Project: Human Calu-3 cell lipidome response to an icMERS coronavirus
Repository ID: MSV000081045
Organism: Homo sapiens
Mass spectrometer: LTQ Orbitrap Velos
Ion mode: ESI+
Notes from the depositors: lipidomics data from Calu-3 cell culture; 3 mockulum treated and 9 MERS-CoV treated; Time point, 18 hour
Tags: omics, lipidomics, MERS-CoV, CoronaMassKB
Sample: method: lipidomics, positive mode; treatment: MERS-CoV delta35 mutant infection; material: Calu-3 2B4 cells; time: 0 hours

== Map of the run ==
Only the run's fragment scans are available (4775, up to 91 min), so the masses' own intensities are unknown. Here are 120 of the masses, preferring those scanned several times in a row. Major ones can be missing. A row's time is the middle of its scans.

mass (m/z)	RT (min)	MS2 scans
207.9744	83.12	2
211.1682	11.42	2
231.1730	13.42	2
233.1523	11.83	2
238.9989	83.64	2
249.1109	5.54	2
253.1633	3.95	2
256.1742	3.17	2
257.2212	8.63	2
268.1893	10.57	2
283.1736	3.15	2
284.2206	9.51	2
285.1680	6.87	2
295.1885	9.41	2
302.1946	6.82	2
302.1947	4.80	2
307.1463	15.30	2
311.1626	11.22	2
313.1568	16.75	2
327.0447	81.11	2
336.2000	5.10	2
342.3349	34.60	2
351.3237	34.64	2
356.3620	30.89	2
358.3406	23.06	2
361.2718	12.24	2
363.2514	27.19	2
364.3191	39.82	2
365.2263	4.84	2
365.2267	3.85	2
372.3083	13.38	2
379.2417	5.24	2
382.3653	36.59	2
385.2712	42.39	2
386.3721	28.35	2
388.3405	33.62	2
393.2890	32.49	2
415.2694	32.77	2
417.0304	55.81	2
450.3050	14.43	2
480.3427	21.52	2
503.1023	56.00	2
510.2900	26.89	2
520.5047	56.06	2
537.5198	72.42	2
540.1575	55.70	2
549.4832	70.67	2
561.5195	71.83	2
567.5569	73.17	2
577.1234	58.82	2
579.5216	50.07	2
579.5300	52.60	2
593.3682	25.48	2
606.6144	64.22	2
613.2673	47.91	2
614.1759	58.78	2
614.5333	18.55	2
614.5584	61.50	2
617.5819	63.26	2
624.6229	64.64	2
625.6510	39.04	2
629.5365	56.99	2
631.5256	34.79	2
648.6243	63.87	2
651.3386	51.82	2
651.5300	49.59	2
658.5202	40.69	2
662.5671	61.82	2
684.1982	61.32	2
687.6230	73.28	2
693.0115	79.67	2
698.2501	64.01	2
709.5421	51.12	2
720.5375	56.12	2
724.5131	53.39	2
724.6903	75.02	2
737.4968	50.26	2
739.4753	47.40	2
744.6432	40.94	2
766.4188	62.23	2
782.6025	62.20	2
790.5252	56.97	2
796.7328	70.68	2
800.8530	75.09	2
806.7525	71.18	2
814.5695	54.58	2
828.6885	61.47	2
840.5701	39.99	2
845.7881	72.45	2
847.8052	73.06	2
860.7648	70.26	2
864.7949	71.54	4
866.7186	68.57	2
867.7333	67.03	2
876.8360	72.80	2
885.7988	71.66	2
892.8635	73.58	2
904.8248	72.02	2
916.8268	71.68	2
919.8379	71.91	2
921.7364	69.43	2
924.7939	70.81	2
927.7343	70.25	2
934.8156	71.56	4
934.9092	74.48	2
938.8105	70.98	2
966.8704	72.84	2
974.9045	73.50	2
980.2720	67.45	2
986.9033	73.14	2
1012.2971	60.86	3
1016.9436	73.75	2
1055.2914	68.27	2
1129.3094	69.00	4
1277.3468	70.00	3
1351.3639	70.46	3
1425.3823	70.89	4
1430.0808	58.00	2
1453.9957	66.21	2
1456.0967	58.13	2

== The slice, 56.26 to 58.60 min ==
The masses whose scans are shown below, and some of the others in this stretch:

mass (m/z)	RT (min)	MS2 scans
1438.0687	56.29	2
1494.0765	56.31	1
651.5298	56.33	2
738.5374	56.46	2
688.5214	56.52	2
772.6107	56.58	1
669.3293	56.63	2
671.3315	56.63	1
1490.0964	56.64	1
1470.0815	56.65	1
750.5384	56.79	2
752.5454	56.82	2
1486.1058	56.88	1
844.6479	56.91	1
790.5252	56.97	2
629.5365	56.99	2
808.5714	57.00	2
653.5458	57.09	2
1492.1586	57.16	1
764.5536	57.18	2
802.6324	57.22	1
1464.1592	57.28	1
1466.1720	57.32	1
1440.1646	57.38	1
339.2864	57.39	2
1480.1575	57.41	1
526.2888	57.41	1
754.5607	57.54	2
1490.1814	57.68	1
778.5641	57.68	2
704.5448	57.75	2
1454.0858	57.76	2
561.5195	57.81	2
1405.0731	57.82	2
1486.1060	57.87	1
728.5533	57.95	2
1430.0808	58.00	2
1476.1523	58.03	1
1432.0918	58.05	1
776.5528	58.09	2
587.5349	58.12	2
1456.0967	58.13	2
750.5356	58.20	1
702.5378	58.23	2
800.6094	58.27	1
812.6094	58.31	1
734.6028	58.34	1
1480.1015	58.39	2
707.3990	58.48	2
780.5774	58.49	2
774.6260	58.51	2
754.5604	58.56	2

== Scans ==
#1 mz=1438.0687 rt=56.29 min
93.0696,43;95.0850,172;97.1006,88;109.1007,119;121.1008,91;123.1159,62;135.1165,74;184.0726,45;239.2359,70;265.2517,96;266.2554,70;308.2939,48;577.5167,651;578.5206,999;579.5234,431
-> By mass alone: 135.1165 C10H15+, 123.1159 C9H15+, 121.1008 C9H13+, 109.1007 C8H13+, 97.1006 C7H13+, 95.0850 C7H11+. No formula scored well. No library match.

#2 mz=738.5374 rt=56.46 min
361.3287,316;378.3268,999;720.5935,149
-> Ion formula probably C42H77NO7P+. (p = 0.75). Class: Glycerophospholipids. This scan alone may not settle the call.
Fragment ions: m/z 361.3287 C21H45O4+

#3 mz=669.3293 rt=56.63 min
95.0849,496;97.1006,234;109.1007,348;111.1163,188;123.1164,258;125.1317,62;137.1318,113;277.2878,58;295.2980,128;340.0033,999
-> By mass alone: 137.1318 C10H17+, 125.1317 C9H17+, 123.1164 C9H15+, 111.1163 C8H15+, 109.1007 C8H13+, 97.1006 C7H13+, 95.0849 C7H11+. No formula scored well. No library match.

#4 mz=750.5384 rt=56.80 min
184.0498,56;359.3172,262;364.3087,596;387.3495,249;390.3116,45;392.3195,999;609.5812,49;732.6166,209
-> Ion formula probably C43H77NO7P+. This scan alone may not settle the call. (p = 0.71).
Fragment ions: m/z 359.3172 C24H41NO+•; m/z 387.3495 C26H45NO+•; m/z 390.3116 C21H45NO3P+

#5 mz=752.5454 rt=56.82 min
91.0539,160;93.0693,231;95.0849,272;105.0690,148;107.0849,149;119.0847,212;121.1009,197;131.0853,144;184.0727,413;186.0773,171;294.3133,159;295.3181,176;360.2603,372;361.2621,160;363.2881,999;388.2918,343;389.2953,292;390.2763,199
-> By mass alone: 131.0853 C10H11+, 121.1009 C9H13+, 119.0847 C9H11+, 107.0849 C8H11+, 105.0690 C8H9+, 95.0849 C7H11+, 93.0693 C7H9+, 91.0539 C7H7+. Possible markers: 91.0539 (benzyl or tropylium). No formula scored well. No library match.

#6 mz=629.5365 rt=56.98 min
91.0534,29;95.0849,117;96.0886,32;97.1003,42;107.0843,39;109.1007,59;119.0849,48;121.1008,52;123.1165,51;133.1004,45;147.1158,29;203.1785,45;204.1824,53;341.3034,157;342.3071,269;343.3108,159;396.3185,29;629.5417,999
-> By mass alone: 147.1158 C11H15+, 133.1004 C10H13+, 123.1165 C9H15+, 121.1008 C9H13+, 119.0849 C9H11+, 109.1007 C8H13+, 97.1003 C7H13+, 95.0849 C7H11+, 91.0534 C7H7+. No formula scored well. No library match.

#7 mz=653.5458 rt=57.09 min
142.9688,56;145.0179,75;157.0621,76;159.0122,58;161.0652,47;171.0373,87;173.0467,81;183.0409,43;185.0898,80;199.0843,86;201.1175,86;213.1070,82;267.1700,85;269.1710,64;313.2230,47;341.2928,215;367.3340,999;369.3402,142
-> Composition C43H73O4+; not identified further. (p = 0.96). Class: Glycerolipids. This scan alone may not settle the call.
Fragment ions: m/z 367.3340 C27H43+

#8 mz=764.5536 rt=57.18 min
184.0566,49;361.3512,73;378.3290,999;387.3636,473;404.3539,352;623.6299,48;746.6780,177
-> Tentatively the lipid PC 36:4 (C44H80NO8P, [M+H-H2O]+). This scan alone may not settle the call. (p = 0.67)

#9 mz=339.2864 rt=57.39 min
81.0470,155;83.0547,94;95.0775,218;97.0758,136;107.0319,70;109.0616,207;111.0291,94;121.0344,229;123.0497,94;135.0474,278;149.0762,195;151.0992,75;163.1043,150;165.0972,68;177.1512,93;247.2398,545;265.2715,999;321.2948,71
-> Composition C21H39O3+; not identified further. This scan alone may not settle the call.

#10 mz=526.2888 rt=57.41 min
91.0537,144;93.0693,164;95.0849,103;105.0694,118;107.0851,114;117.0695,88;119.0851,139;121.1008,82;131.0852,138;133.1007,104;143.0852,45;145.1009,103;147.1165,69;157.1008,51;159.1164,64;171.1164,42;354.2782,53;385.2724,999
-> Level 3: LPE 22:6 | C27H44NO7P | [M+H]+. Double-bond position and branching are not determined.
Fragment ions: m/z 91.0537 C7H7+; m/z 93.0693 C7H9+; m/z 95.0849 C7H11+; m/z 105.0694 C8H9+; m/z 107.0851 C8H11+; m/z 117.0695 C9H9+; m/z 119.0851 C9H11+; m/z 121.1008 C9H13+; m/z 131.0852 C10H11+; m/z 133.1007 C10H13+; m/z 143.0852 C11H11+; m/z 145.1009 C11H13+; m/z 147.1165 C11H15+; m/z 157.1008 C12H13+; m/z 159.1164 C12H15+; m/z 171.1164 C13H15+; m/z 354.2782 C24H36NO+; m/z 385.2724 C25H37O3+

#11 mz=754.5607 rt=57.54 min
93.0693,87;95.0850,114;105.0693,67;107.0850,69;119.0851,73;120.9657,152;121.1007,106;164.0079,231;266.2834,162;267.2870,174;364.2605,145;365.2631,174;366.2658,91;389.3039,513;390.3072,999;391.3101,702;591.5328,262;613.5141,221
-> By mass alone: 121.1007 C9H13+, 119.0851 C9H11+, 107.0850 C8H11+, 105.0693 C8H9+, 95.0850 C7H11+, 93.0693 C7H9+. No formula scored well. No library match.

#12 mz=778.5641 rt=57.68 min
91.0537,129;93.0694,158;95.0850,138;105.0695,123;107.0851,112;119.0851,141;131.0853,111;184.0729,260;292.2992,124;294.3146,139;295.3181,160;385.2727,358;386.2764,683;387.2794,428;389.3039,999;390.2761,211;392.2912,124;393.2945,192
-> By mass alone: 131.0853 C10H11+, 119.0851 C9H11+, 107.0851 C8H11+, 105.0695 C8H9+, 95.0850 C7H11+, 93.0694 C7H9+, 91.0537 C7H7+. No formula scored well. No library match.

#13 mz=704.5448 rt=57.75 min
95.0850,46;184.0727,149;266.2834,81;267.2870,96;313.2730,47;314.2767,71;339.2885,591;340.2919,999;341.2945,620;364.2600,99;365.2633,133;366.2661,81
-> Ion formula probably C39H77NO7P+. What was isolated is the M+2 isotope of that ion. (p = 0.77)

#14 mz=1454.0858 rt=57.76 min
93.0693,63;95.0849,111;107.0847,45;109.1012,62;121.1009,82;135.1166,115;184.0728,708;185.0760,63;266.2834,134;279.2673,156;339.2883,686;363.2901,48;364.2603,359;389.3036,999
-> By mass alone: 135.1166 C10H15+, 121.1009 C9H13+, 109.1012 C8H13+, 95.0849 C7H11+, 93.0693 C7H9+. No formula scored well. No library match.

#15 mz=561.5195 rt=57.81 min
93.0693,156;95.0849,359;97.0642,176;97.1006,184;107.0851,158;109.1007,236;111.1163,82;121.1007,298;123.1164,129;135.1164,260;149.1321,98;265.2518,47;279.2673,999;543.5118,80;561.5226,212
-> Ion C37H69O3+, likely [M+H]+ of C37H68O3; structure open. (p = 0.82).
Fragment ions: m/z 93.0693 C7H9+; m/z 95.0849 C7H11+; m/z 97.0642 C6H9O+; m/z 97.1006 C7H13+; m/z 107.0851 C8H11+; m/z 109.1007 C8H13+; m/z 111.1163 C8H15+; m/z 121.1007 C9H13+; m/z 123.1164 C9H15+; m/z 135.1164 C10H15+; m/z 149.1321 C11H17+; m/z 265.2518 C18H33O+; m/z 279.2673 C19H35O+; m/z 543.5118 C37H67O2+ loss of H2O; m/z 561.5226 C37H69O3+ precursor

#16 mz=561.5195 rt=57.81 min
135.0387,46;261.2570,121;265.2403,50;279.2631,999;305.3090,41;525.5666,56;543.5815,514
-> Ion formula probably C37H69O3+. This scan alone may not settle the call. Some main peaks are unassigned, so the spectrum may be mixed.

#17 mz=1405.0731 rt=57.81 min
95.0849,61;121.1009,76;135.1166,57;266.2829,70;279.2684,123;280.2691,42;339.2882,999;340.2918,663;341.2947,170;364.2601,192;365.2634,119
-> By mass alone: 135.1166 C10H15+, 121.1009 C9H13+, 95.0849 C7H11+. No formula scored well. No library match.

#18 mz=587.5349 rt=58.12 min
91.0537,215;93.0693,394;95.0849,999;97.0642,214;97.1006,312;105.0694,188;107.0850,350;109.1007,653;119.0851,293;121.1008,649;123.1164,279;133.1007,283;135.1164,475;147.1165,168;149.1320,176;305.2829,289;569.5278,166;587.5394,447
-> Ion formula probably C39H71O3+. (p = 0.71).
Fragment ions: m/z 91.0537 C7H7+; m/z 93.0693 C7H9+; m/z 95.0849 C7H11+; m/z 97.0642 C6H9O+; m/z 97.1006 C7H13+; m/z 105.0694 C8H9+; m/z 107.0850 C8H11+; m/z 109.1007 C8H13+; m/z 119.0851 C9H11+; m/z 121.1008 C9H13+; m/z 123.1164 C9H15+; m/z 133.1007 C10H13+; m/z 135.1164 C10H15+; m/z 147.1165 C11H15+; m/z 149.1320 C11H17+; m/z 305.2829 C21H37O+; m/z 569.5278 C39H69O2+ loss of H2O; m/z 587.5394 C39H71O3+ precursor

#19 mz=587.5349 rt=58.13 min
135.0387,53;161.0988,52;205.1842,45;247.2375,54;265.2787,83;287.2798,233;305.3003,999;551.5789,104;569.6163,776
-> Ion formula probably C39H71O3+. This scan alone may not settle the call. Some main peaks are unassigned, so the spectrum may be mixed.

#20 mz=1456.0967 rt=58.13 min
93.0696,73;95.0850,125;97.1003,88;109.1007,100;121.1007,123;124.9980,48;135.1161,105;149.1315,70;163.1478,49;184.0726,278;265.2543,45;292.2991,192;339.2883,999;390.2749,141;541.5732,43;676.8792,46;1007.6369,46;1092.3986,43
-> Likely the lipid PE O-36:3 (C41H78NO7P, [2M+H]+). This ion alone may not settle the call. (p = 0.84).
Fragment ions: m/z 93.0696 C7H9+; m/z 95.0850 C7H11+; m/z 97.1003 C7H13+; m/z 109.1007 C8H13+; m/z 121.1007 C9H13+; m/z 124.9980 C4HN2O3+; m/z 135.1161 C10H15+; m/z 149.1315 C11H17+; m/z 163.1478 C12H19+; m/z 184.0726 C5H15NO4P+; m/z 292.2991 C20H38N+; m/z 339.2883 C21H39O3+; m/z 390.2749 C20H41NO4P+; m/z 1007.6369 C52H97O14P2+

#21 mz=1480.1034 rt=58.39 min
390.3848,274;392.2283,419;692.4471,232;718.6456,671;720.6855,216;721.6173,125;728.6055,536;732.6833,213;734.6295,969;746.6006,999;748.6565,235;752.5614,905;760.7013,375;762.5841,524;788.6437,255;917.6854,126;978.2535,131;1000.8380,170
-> Composition C84H157N2O14P2+; not identified further. This ion alone may not settle the call. Some main peaks are unassigned, so the spectrum may be mixed.

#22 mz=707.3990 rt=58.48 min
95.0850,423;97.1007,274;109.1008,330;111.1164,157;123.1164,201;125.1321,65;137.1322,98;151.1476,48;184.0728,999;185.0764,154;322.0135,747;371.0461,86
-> By mass alone: 137.1322 C10H17+, 125.1321 C9H17+, 123.1164 C9H15+, 111.1164 C8H15+, 109.1008 C8H13+, 97.1007 C7H13+, 95.0850 C7H11+. No formula scored well. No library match.

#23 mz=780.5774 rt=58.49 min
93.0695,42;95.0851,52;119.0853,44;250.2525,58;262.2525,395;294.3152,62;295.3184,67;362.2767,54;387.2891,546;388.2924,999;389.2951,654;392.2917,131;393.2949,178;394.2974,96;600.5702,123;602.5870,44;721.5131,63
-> Ion formula probably C45H81NO7P+. What was isolated is the M+2 isotope of that ion. (p = 0.79)

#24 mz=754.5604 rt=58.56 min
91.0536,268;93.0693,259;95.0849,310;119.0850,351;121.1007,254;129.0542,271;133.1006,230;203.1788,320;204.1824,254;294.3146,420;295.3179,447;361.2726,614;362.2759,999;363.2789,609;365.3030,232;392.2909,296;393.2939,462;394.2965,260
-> By mass alone: 133.1006 C10H13+, 121.1007 C9H13+, 119.0850 C9H11+, 95.0849 C7H11+, 93.0693 C7H9+, 91.0536 C7H7+. Possible markers: 91.0536 (benzyl or tropylium). No formula scored well. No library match.

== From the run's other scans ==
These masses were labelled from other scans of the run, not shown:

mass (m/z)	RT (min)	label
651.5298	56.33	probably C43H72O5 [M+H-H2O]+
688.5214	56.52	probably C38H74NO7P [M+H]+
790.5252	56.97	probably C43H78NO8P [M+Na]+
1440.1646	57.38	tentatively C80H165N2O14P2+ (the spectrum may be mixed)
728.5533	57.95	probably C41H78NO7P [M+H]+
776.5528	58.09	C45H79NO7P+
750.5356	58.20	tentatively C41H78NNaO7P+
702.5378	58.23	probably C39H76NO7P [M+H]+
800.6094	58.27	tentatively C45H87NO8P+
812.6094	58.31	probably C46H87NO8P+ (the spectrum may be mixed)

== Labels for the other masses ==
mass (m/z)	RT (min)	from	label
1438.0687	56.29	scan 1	unassigned
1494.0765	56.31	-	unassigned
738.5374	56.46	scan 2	tentatively C42H77NO7P+
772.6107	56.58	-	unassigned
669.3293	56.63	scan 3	unassigned
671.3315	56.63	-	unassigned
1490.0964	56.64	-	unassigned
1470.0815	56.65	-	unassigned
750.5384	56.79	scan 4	tentatively C43H77NO7P+
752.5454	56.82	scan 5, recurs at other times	unassigned (perhaps background, or a peak's tail)
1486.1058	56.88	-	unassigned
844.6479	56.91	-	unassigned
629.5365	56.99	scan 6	unassigned
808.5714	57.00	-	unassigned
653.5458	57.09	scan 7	probably C43H73O4+
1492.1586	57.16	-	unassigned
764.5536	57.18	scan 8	tentatively PC 36:4, C44H80NO8P [M+H-H2O]+
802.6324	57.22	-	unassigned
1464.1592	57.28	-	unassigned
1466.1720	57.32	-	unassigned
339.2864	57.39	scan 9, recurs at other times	probably C21H39O3+ (perhaps background, or a peak's tail)
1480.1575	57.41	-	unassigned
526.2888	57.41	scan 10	LPE 22:6, C27H44NO7P [M+H]+
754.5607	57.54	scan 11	unassigned
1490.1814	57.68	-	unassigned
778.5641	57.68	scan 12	unassigned
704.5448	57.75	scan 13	perhaps an isotope peak of C39H77NO7P+
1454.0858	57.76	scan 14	unassigned
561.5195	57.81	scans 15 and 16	probably C37H68O3 [M+H]+
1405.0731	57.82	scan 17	unassigned
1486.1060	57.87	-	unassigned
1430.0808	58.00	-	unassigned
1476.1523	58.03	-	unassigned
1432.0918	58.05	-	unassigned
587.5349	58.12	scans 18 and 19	tentatively C39H71O3+
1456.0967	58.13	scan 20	likely PE O-36:3, C41H78NO7P [2M+H]+
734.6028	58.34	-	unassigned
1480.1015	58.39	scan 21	probably C84H157N2O14P2+ (the spectrum may be mixed)
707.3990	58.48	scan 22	unassigned
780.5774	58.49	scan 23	perhaps an isotope peak of C45H81NO7P+
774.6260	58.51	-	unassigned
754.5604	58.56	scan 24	unassigned